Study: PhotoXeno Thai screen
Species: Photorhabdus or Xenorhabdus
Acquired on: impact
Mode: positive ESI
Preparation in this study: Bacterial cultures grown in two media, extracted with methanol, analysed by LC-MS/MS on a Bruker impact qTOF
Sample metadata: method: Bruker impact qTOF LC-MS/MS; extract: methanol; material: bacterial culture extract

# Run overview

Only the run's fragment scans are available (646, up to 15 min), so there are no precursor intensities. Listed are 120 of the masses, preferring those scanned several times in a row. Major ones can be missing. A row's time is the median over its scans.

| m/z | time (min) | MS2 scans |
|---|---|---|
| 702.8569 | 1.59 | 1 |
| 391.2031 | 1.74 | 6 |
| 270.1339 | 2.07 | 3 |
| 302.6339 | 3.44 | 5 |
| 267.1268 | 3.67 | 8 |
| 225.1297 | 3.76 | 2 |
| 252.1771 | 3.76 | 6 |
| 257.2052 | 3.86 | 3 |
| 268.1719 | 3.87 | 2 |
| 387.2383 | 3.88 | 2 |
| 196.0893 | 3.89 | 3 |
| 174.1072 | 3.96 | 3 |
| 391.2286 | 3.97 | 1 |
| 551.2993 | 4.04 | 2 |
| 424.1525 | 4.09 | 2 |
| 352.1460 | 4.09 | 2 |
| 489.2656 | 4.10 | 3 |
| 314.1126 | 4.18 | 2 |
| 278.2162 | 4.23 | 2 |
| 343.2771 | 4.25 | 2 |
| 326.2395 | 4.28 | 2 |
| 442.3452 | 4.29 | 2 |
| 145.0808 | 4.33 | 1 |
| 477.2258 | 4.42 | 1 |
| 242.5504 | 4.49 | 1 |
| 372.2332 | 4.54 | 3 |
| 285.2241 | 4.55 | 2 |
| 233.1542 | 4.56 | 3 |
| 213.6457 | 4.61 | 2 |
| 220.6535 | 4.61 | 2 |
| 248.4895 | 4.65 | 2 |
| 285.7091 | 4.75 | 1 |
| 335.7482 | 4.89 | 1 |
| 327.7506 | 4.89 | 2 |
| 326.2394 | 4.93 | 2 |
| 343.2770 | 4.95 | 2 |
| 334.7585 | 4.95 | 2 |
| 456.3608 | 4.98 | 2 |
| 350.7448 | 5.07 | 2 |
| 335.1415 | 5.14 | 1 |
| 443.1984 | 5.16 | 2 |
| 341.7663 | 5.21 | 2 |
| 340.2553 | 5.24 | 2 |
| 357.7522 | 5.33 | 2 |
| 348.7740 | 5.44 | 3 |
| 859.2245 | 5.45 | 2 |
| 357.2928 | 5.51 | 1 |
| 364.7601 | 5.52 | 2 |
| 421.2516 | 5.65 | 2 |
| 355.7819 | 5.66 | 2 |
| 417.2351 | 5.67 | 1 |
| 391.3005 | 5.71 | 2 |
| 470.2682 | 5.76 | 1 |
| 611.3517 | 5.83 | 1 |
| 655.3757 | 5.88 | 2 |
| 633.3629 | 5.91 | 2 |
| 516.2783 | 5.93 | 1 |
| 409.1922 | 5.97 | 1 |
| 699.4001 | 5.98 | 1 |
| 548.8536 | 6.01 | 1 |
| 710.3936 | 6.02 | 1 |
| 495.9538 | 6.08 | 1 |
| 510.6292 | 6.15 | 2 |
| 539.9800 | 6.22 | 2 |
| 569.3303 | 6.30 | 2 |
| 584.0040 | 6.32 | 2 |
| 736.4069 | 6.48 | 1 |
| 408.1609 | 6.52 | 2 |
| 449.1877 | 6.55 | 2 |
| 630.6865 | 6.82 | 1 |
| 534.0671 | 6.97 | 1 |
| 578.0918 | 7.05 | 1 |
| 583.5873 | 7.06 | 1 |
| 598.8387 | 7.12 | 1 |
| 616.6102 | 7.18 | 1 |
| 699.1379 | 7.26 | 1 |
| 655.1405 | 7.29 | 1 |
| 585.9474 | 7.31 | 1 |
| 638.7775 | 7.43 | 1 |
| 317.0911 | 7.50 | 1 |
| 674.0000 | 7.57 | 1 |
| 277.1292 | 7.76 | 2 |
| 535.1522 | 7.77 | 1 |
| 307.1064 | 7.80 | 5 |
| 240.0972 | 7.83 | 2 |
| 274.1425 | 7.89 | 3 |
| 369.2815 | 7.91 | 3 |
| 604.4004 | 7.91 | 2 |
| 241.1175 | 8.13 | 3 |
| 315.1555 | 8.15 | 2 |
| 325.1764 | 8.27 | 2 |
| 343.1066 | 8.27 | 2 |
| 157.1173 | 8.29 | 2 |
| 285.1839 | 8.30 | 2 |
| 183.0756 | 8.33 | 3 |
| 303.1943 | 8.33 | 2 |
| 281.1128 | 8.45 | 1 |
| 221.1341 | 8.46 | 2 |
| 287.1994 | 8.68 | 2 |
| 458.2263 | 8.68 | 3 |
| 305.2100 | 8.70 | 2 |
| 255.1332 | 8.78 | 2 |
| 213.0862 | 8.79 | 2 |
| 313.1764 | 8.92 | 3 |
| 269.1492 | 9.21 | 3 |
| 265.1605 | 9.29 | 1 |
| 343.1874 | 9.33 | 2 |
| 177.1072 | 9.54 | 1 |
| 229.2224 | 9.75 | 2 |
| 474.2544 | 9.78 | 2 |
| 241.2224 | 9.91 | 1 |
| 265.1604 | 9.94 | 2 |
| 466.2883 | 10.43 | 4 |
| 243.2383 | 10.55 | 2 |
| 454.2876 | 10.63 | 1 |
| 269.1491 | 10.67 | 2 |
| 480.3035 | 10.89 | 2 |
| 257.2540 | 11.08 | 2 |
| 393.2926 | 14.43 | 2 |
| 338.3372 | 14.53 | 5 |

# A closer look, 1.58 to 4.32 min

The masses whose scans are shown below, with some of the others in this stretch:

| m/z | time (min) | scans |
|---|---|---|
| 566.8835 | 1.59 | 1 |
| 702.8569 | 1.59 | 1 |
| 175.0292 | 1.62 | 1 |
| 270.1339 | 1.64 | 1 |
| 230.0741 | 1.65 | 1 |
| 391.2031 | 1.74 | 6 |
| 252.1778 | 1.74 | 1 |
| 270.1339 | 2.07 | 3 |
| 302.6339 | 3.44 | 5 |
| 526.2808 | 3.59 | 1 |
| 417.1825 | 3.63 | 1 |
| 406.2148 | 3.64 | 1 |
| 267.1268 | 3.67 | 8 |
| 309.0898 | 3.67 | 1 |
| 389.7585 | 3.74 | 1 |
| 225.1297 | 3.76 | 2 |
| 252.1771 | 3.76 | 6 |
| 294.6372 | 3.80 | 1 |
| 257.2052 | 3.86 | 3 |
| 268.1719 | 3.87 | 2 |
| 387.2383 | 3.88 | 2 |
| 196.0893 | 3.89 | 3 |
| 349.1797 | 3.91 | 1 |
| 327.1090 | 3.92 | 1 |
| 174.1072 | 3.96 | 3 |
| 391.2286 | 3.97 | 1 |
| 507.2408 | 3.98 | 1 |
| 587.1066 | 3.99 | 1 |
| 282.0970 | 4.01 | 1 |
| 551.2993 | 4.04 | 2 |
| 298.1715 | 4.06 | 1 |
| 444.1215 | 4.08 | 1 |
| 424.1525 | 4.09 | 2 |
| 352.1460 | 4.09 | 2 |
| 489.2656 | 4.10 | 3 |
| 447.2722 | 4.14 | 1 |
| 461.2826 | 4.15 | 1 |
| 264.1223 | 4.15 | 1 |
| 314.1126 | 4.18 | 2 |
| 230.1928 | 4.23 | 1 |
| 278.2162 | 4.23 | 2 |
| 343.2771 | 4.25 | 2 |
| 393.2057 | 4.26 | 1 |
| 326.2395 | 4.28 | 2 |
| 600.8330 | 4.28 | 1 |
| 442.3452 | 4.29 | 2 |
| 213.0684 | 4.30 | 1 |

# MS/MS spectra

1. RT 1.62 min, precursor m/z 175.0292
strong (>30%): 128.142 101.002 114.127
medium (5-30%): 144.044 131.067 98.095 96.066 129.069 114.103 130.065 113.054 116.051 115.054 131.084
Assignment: Formula: undetermined. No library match.

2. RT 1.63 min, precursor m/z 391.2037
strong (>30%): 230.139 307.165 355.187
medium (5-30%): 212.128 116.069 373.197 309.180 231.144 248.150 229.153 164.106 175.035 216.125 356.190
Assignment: C17H31N2O8+; most likely C17H30N2O8 as [M+H]+. No structure assigned. Likely class: Carboxylic acids and derivatives.
Peaks:
- 373.197: C17H29N2O7+ (H2O lost)
- 355.187: C17H27N2O6+ (2 H2O lost)
- 309.180: C16H25N2O4+
- 307.165: C16H23N2O4+
- 230.139: C11H20NO4+ (C6H11NO4 lost)
- 229.153: C11H21N2O3+ (C6H10O5 lost)
- 212.128: C11H18NO3+ (C6H13NO5 lost)
- 175.035: C5H7N2O5+
- 164.106: C10H14NO+
- 116.069: C5H10NO2+
Chance of each structure for C17H30N2O8 [M+H]+:
- 0.17 CC(C)CC(NCC(=O)C(O)C(O)C(O)CO)C(=O)N1CCCC1C(=O)O (in silico)
- 0.03 CCC(C)C(NCC(=O)C(O)C(O)C(O)CO)C(=O)N1CCCC1C(=O)O (in silico)
- 0.80 other

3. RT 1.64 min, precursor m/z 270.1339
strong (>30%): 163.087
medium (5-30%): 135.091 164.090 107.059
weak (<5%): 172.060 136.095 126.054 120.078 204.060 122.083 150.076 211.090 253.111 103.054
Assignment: Formula: undetermined. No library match.

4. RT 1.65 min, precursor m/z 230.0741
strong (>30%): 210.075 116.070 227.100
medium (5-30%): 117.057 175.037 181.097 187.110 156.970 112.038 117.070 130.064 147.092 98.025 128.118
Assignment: Low-mass fragments fit 116.070 C5H10NO2+. Formula: undetermined. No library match.

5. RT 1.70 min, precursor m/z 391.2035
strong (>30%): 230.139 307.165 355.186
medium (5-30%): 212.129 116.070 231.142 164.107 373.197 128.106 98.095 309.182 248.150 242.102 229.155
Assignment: C17H31N2O8+; most likely C17H30N2O8 as [M+H]+. No structure assigned. Likely class: Carboxylic acids and derivatives.
Peaks:
- 373.197: C17H29N2O7+ (H2O lost)
- 355.186: C17H27N2O6+ (2 H2O lost)
- 309.182: C16H25N2O4+
- 307.165: C16H23N2O4+
- 248.150: C11H22NO5+ (C6H9NO3 lost)
- 242.102: C11H16NO5+ (C6H15NO3 lost)
- 230.139: C11H20NO4+ (C6H11NO4 lost)
- 229.155: C11H21N2O3+ (C6H10O5 lost)
- 212.129: C11H18NO3+ (C6H13NO5 lost)
- 164.107: C10H14NO+
- 128.106: C7H14NO+
- 116.070: C5H10NO2+
- 98.095: C6H12N+
Chance of each structure for C17H30N2O8 [M+H]+:
- 0.17 CC(C)CC(NCC(=O)C(O)C(O)C(O)CO)C(=O)N1CCCC1C(=O)O (in silico)
- 0.03 CCC(C)C(NCC(=O)C(O)C(O)C(O)CO)C(=O)N1CCCC1C(=O)O (in silico)
- 0.80 other

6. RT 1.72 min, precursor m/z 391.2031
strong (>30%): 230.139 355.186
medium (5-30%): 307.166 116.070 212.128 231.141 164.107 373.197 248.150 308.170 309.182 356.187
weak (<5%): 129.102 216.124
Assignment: C17H31N2O8+; most likely C17H30N2O8 as [M+H]+. No structure assigned. Likely class: Carboxylic acids and derivatives.
Peaks:
- 373.197: C17H29N2O7+ (H2O lost)
- 355.186: C17H27N2O6+ (2 H2O lost)
- 309.182: C16H25N2O4+
- 307.166: C16H23N2O4+
- 230.139: C11H20NO4+ (C6H11NO4 lost)
- 216.124: C10H18NO4+ (C7H13NO4 lost)
- 212.128: C11H18NO3+ (C6H13NO5 lost)
- 164.107: C10H14NO+
- 129.102: C6H13N2O+
- 116.070: C5H10NO2+
Chance of each structure for C17H30N2O8 [M+H]+:
- 0.17 CC(C)CC(NCC(=O)C(O)C(O)C(O)CO)C(=O)N1CCCC1C(=O)O (in silico)
- 0.03 CCC(C)C(NCC(=O)C(O)C(O)C(O)CO)C(=O)N1CCCC1C(=O)O (in silico)
- 0.80 other

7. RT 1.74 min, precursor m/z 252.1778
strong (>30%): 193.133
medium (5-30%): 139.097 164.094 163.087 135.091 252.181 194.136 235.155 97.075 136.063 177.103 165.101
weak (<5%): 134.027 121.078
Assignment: Formula: undetermined. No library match.

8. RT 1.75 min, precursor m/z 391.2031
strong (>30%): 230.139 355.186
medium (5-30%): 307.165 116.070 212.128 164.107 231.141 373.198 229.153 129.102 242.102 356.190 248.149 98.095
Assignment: C17H31N2O8+; most likely C17H30N2O8 as [M+H]+. No structure assigned. Likely class: Carboxylic acids and derivatives.
Peaks:
- 373.198: C17H29N2O7+ (H2O lost)
- 355.186: C17H27N2O6+ (2 H2O lost)
- 307.165: C16H23N2O4+
- 248.149: C11H22NO5+ (C6H9NO3 lost)
- 242.102: C11H16NO5+ (C6H15NO3 lost)
- 230.139: C11H20NO4+ (C6H11NO4 lost)
- 229.153: C11H21N2O3+ (C6H10O5 lost)
- 212.128: C11H18NO3+ (C6H13NO5 lost)
- 164.107: C10H14NO+
- 129.102: C6H13N2O+
- 116.070: C5H10NO2+
- 98.095: C6H12N+
Chance of each structure for C17H30N2O8 [M+H]+:
- 0.17 CC(C)CC(NCC(=O)C(O)C(O)C(O)CO)C(=O)N1CCCC1C(=O)O (in silico)
- 0.03 CCC(C)C(NCC(=O)C(O)C(O)C(O)CO)C(=O)N1CCCC1C(=O)O (in silico)
- 0.80 other

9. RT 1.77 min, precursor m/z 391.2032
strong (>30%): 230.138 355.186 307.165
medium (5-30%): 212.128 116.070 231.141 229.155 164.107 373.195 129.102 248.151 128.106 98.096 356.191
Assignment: C17H31N2O8+; most likely C17H30N2O8 as [M+H]+. No structure assigned. Likely class: Carboxylic acids and derivatives.
Peaks:
- 373.195: C17H29N2O7+ (H2O lost)
- 355.186: C17H27N2O6+ (2 H2O lost)
- 307.165: C16H23N2O4+
- 230.138: C11H20NO4+ (C6H11NO4 lost)
- 229.155: C11H21N2O3+ (C6H10O5 lost)
- 212.128: C11H18NO3+ (C6H13NO5 lost)
- 164.107: C10H14NO+
- 129.102: C6H13N2O+
- 128.106: C7H14NO+
- 116.070: C5H10NO2+
- 98.096: C6H12N+
Chance of each structure for C17H30N2O8 [M+H]+:
- 0.17 CC(C)CC(NCC(=O)C(O)C(O)C(O)CO)C(=O)N1CCCC1C(=O)O (in silico)
- 0.03 CCC(C)C(NCC(=O)C(O)C(O)C(O)CO)C(=O)N1CCCC1C(=O)O (in silico)
- 0.80 other

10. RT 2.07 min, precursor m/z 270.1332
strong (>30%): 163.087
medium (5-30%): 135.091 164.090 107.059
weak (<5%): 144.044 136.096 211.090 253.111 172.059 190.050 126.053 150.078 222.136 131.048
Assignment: Tentatively Endralazine, NNc1cc2c(nn1)CCN(C(=O)c1ccccc1)C2 or a related isomer (C14H15N5O, [M+H]+). This scan alone may not settle the call.
Peaks:
- 163.087: C9H11N2O+ (C5H5N3 lost)
- 135.091: C8H11N2+ (C6H5N3O lost)
- 107.059: C6H7N2+ (C8H9N3O lost)

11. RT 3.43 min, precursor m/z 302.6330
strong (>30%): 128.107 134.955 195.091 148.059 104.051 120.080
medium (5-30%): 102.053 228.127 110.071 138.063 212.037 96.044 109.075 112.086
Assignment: Low-mass fragments fit 102.053 C4H8NO2+. Formula: undetermined. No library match.

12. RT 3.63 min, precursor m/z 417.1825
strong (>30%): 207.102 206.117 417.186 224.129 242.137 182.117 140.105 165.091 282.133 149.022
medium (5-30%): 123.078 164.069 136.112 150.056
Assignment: Ion formula probably C18H29N2O9+.
Peaks:
- 417.186: C18H29N2O9+ precursor
- 282.133: C14H20NO5+ (C4H9NO4 lost)
- 242.137: C12H20NO4+ (C6H9NO5 lost)
- 207.102: C12H15O3+
- 206.117: C12H16NO2+
- 182.117: C10H16NO2+
- 165.091: C10H13O2+
- 164.069: C9H10NO2+
- 149.022: C8H5O3+
- 140.105: C8H14NO+
- 136.112: C9H14N+
- 123.078: C8H11O+

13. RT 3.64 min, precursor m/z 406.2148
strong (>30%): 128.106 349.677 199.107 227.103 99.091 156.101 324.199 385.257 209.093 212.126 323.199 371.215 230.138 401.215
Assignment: Low-mass fragments fit 99.091 C5H11N2+. Formula: undetermined. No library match.

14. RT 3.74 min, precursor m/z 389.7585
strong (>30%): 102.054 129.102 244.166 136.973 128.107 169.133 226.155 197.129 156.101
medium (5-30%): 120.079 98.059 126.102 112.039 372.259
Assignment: Low-mass fragments fit 102.054 C4H8NO2+. Formula: undetermined. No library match.

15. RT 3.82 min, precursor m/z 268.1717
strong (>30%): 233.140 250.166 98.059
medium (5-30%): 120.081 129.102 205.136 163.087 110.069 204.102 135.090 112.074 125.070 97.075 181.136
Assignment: Formula: undetermined. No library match.

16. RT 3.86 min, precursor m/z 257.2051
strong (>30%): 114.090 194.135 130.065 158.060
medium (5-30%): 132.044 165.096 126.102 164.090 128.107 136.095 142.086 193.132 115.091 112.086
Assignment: Formula: undetermined. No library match.

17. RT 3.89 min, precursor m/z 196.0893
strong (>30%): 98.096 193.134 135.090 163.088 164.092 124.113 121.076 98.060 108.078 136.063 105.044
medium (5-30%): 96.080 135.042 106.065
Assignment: Low-mass fragments fit 106.065 C7H8N+. Formula: undetermined. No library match.

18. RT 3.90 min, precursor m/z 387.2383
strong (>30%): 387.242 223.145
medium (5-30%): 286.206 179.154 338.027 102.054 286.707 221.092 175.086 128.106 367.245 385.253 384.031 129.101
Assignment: Low-mass fragments fit 102.054 C4H8NO2+. Formula: undetermined. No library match.

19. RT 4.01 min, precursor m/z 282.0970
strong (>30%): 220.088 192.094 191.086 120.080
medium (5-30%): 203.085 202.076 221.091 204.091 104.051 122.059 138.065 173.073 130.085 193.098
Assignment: Probably not a sample metabolite as such: calcium adduct ion, CaC12H20NO4+.

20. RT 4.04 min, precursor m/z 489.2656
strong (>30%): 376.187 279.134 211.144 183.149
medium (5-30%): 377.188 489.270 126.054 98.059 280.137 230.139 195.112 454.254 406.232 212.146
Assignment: C25H37N4O6+; most likely C25H36N4O6 as [M+H]+. No structure assigned. Likely class: Polypeptides.
Peaks:
- 489.270: C25H37N4O6+ precursor
- 406.232: C21H32N3O5+ (C4H5NO lost)
- 230.139: C11H20NO4+
- 211.144: C11H19N2O2+
- 195.112: C10H15N2O2+
- 183.149: C10H19N2O+
- 126.054: C6H8NO2+
- 98.059: C5H8NO+
Chance of each structure for C25H36N4O6 [M+H]+:
- 0.07 CCC(C)C(N)C(=O)N1CCCC1C(=O)N1CCCC1C(=O)NC(Cc1ccc(O)cc1)C(=O)O (in silico)
- 0.05 CC(C)CC(N)C(=O)N1CCCC1C(=O)N1CCCC1C(=O)NC(Cc1ccc(O)cc1)C(=O)O (in silico)
- 0.88 other

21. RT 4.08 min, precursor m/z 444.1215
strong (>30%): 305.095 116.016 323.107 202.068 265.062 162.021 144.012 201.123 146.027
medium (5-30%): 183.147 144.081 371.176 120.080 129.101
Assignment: Ion formula probably C18H26N3O6S2+.
Peaks:
- 201.123: C9H17N2O3+
- 183.147: C10H19N2O+
- 162.021: C5H8NO3S+
- 146.027: C5H8NO2S+
- 144.081: C10H10N+
- 144.012: C5H6NO2S+
- 129.101: C6H13N2O+
- 120.080: C8H10N+
- 116.016: C4H6NOS+

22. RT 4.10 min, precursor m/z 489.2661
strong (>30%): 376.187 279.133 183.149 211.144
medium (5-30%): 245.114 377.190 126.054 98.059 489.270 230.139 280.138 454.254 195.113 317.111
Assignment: C25H37N4O6+; most likely C25H36N4O6 as [M+H]+. No structure assigned. Likely class: Polypeptides.
Peaks:
- 489.270: C25H37N4O6+ precursor
- 317.111: C16H17N2O5+ (C9H20N2O lost)
- 230.139: C11H20NO4+
- 211.144: C11H19N2O2+
- 195.113: C10H15N2O2+
- 183.149: C10H19N2O+
- 126.054: C6H8NO2+
- 98.059: C5H8NO+
Chance of each structure for C25H36N4O6 [M+H]+:
- 0.07 CCC(C)C(N)C(=O)N1CCCC1C(=O)N1CCCC1C(=O)NC(Cc1ccc(O)cc1)C(=O)O (in silico)
- 0.05 CC(C)CC(N)C(=O)N1CCCC1C(=O)N1CCCC1C(=O)NC(Cc1ccc(O)cc1)C(=O)O (in silico)
- 0.88 other

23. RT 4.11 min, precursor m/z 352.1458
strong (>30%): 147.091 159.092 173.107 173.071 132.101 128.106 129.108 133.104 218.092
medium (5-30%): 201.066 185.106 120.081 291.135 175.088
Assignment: Tentatively Cc1cc2nc(C(N)=O)c(=O)n(CC(O)C(O)C(O)CO)c2cc1C (C16H21N3O6, [M+H]+).
Peaks:
- 291.135: C15H19N2O4+ (CH3NO2 lost)
- 201.066: C11H9N2O2+ (C5H13NO4 lost)
- 185.106: C12H13N2+ (C4H9NO6 lost)
- 175.088: C10H11N2O+ (C6H11NO5 lost)
- 173.107: C11H13N2+ (C5H9NO6 lost)
- 173.071: C10H9N2O+ (C6H13NO5 lost)
- 159.092: C10H11N2+ (C6H11NO6 lost)
- 147.091: C9H11N2+
- 132.101: C6H14NO2+
- 128.106: C7H14NO+
- 120.081: C8H10N+
Chance of each structure for C16H21N3O6 [M+H]+:
- 0.58 Cc1cc2nc(C(N)=O)c(=O)n(CC(O)C(O)C(O)CO)c2cc1C
- 0.08 Cc1ccc2nc(C(N)=O)c(=O)n(CC(O)C(O)C(O)CO)c2c1C
- 0.34 other

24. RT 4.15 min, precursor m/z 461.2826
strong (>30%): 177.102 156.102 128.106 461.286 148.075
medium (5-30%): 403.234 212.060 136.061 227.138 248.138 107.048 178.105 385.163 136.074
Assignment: Tentative formulas, best first: C22H41N2O8+, score 0.10. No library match.

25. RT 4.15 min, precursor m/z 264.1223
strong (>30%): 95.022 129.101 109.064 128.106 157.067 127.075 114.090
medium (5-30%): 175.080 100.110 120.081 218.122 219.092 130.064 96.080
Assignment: Ion formula probably C14H18NO4+.
Peaks:
- 130.064: C9H8N+ (C5H10O4 lost)
- 128.106: C7H14NO+ (C7H4O3 lost)
- 127.075: C7H11O2+ (C7H7NO2 lost)
- 120.081: C8H10N+ (C6H8O4 lost)
- 114.090: C6H12NO+ (C8H6O3 lost)
- 109.064: C7H9O+ (C7H9NO3 lost)
- 100.110: C6H14N+ (C8H4O4 lost)
- 96.080: C6H10N+ (C8H8O4 lost)

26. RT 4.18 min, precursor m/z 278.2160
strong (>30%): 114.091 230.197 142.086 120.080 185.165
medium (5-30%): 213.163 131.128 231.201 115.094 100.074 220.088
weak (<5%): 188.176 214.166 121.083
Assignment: Low-mass fragments fit 131.128 C5H15N4+. Tentative formulas, best first: C11H28N5O3+, score 0.08. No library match.

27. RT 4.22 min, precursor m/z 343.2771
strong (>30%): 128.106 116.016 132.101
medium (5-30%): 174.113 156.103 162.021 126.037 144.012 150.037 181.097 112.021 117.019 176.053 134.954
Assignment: Formula: undetermined. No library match.

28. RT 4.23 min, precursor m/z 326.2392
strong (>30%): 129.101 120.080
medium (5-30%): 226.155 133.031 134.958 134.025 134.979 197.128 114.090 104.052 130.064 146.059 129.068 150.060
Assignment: Formula: undetermined. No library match.

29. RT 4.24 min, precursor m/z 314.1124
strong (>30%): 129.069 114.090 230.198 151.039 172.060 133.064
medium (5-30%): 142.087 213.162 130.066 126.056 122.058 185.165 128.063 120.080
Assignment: Low-mass fragments fit 126.056 C6H8NO2+. Formula: undetermined. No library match.

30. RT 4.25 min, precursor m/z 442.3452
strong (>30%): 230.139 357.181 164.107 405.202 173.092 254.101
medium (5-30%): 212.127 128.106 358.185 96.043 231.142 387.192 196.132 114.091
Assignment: Formula: undetermined. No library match.

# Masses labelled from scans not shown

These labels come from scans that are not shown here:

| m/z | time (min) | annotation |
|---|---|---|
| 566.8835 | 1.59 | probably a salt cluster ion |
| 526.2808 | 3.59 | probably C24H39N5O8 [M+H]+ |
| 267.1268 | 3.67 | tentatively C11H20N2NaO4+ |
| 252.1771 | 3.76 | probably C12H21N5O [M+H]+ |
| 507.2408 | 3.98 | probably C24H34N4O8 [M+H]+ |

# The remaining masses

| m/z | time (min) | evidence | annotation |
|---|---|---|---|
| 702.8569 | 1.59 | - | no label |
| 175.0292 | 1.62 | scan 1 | no label |
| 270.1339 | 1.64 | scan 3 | no label |
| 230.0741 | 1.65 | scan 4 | no label |
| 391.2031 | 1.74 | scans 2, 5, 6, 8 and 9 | probably C17H30N2O8 [M+H]+ |
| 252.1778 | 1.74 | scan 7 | no label |
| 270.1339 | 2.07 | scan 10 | tentatively Endralazine or an isomer, C14H15N5O [M+H]+ |
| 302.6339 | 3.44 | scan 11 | no label |
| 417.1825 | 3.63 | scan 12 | tentatively C18H29N2O9+ |
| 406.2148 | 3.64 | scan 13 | no label |
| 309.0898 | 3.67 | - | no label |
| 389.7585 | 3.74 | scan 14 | no label |
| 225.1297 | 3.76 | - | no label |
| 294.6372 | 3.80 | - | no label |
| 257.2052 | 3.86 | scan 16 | no label |
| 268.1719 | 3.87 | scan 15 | no label |
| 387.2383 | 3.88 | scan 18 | no label |
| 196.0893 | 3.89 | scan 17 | no label |
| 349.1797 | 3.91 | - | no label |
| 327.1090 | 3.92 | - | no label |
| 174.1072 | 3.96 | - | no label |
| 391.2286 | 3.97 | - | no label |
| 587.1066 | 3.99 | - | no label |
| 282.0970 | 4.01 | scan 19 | probably a calcium adduct ion |
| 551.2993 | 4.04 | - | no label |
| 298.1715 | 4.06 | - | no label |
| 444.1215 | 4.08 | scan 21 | tentatively C18H26N3O6S2+ |
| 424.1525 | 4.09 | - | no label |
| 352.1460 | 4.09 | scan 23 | tentatively Cc1cc2nc(C(N)=O)c(=O)n(CC(O)C(O)C(O)CO)c2cc1C, C16H21N3O6 [M+H]+ |
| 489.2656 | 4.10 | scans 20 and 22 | probably C25H36N4O6 [M+H]+ |
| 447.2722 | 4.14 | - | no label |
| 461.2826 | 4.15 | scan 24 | no label |
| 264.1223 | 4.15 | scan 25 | tentatively C14H18NO4+ |
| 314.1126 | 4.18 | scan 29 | no label |
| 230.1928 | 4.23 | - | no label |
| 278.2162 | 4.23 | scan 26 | no label |
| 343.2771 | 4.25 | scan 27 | no label |
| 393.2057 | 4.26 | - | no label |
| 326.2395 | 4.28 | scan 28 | no label |
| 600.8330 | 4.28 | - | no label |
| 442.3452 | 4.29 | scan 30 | no label |
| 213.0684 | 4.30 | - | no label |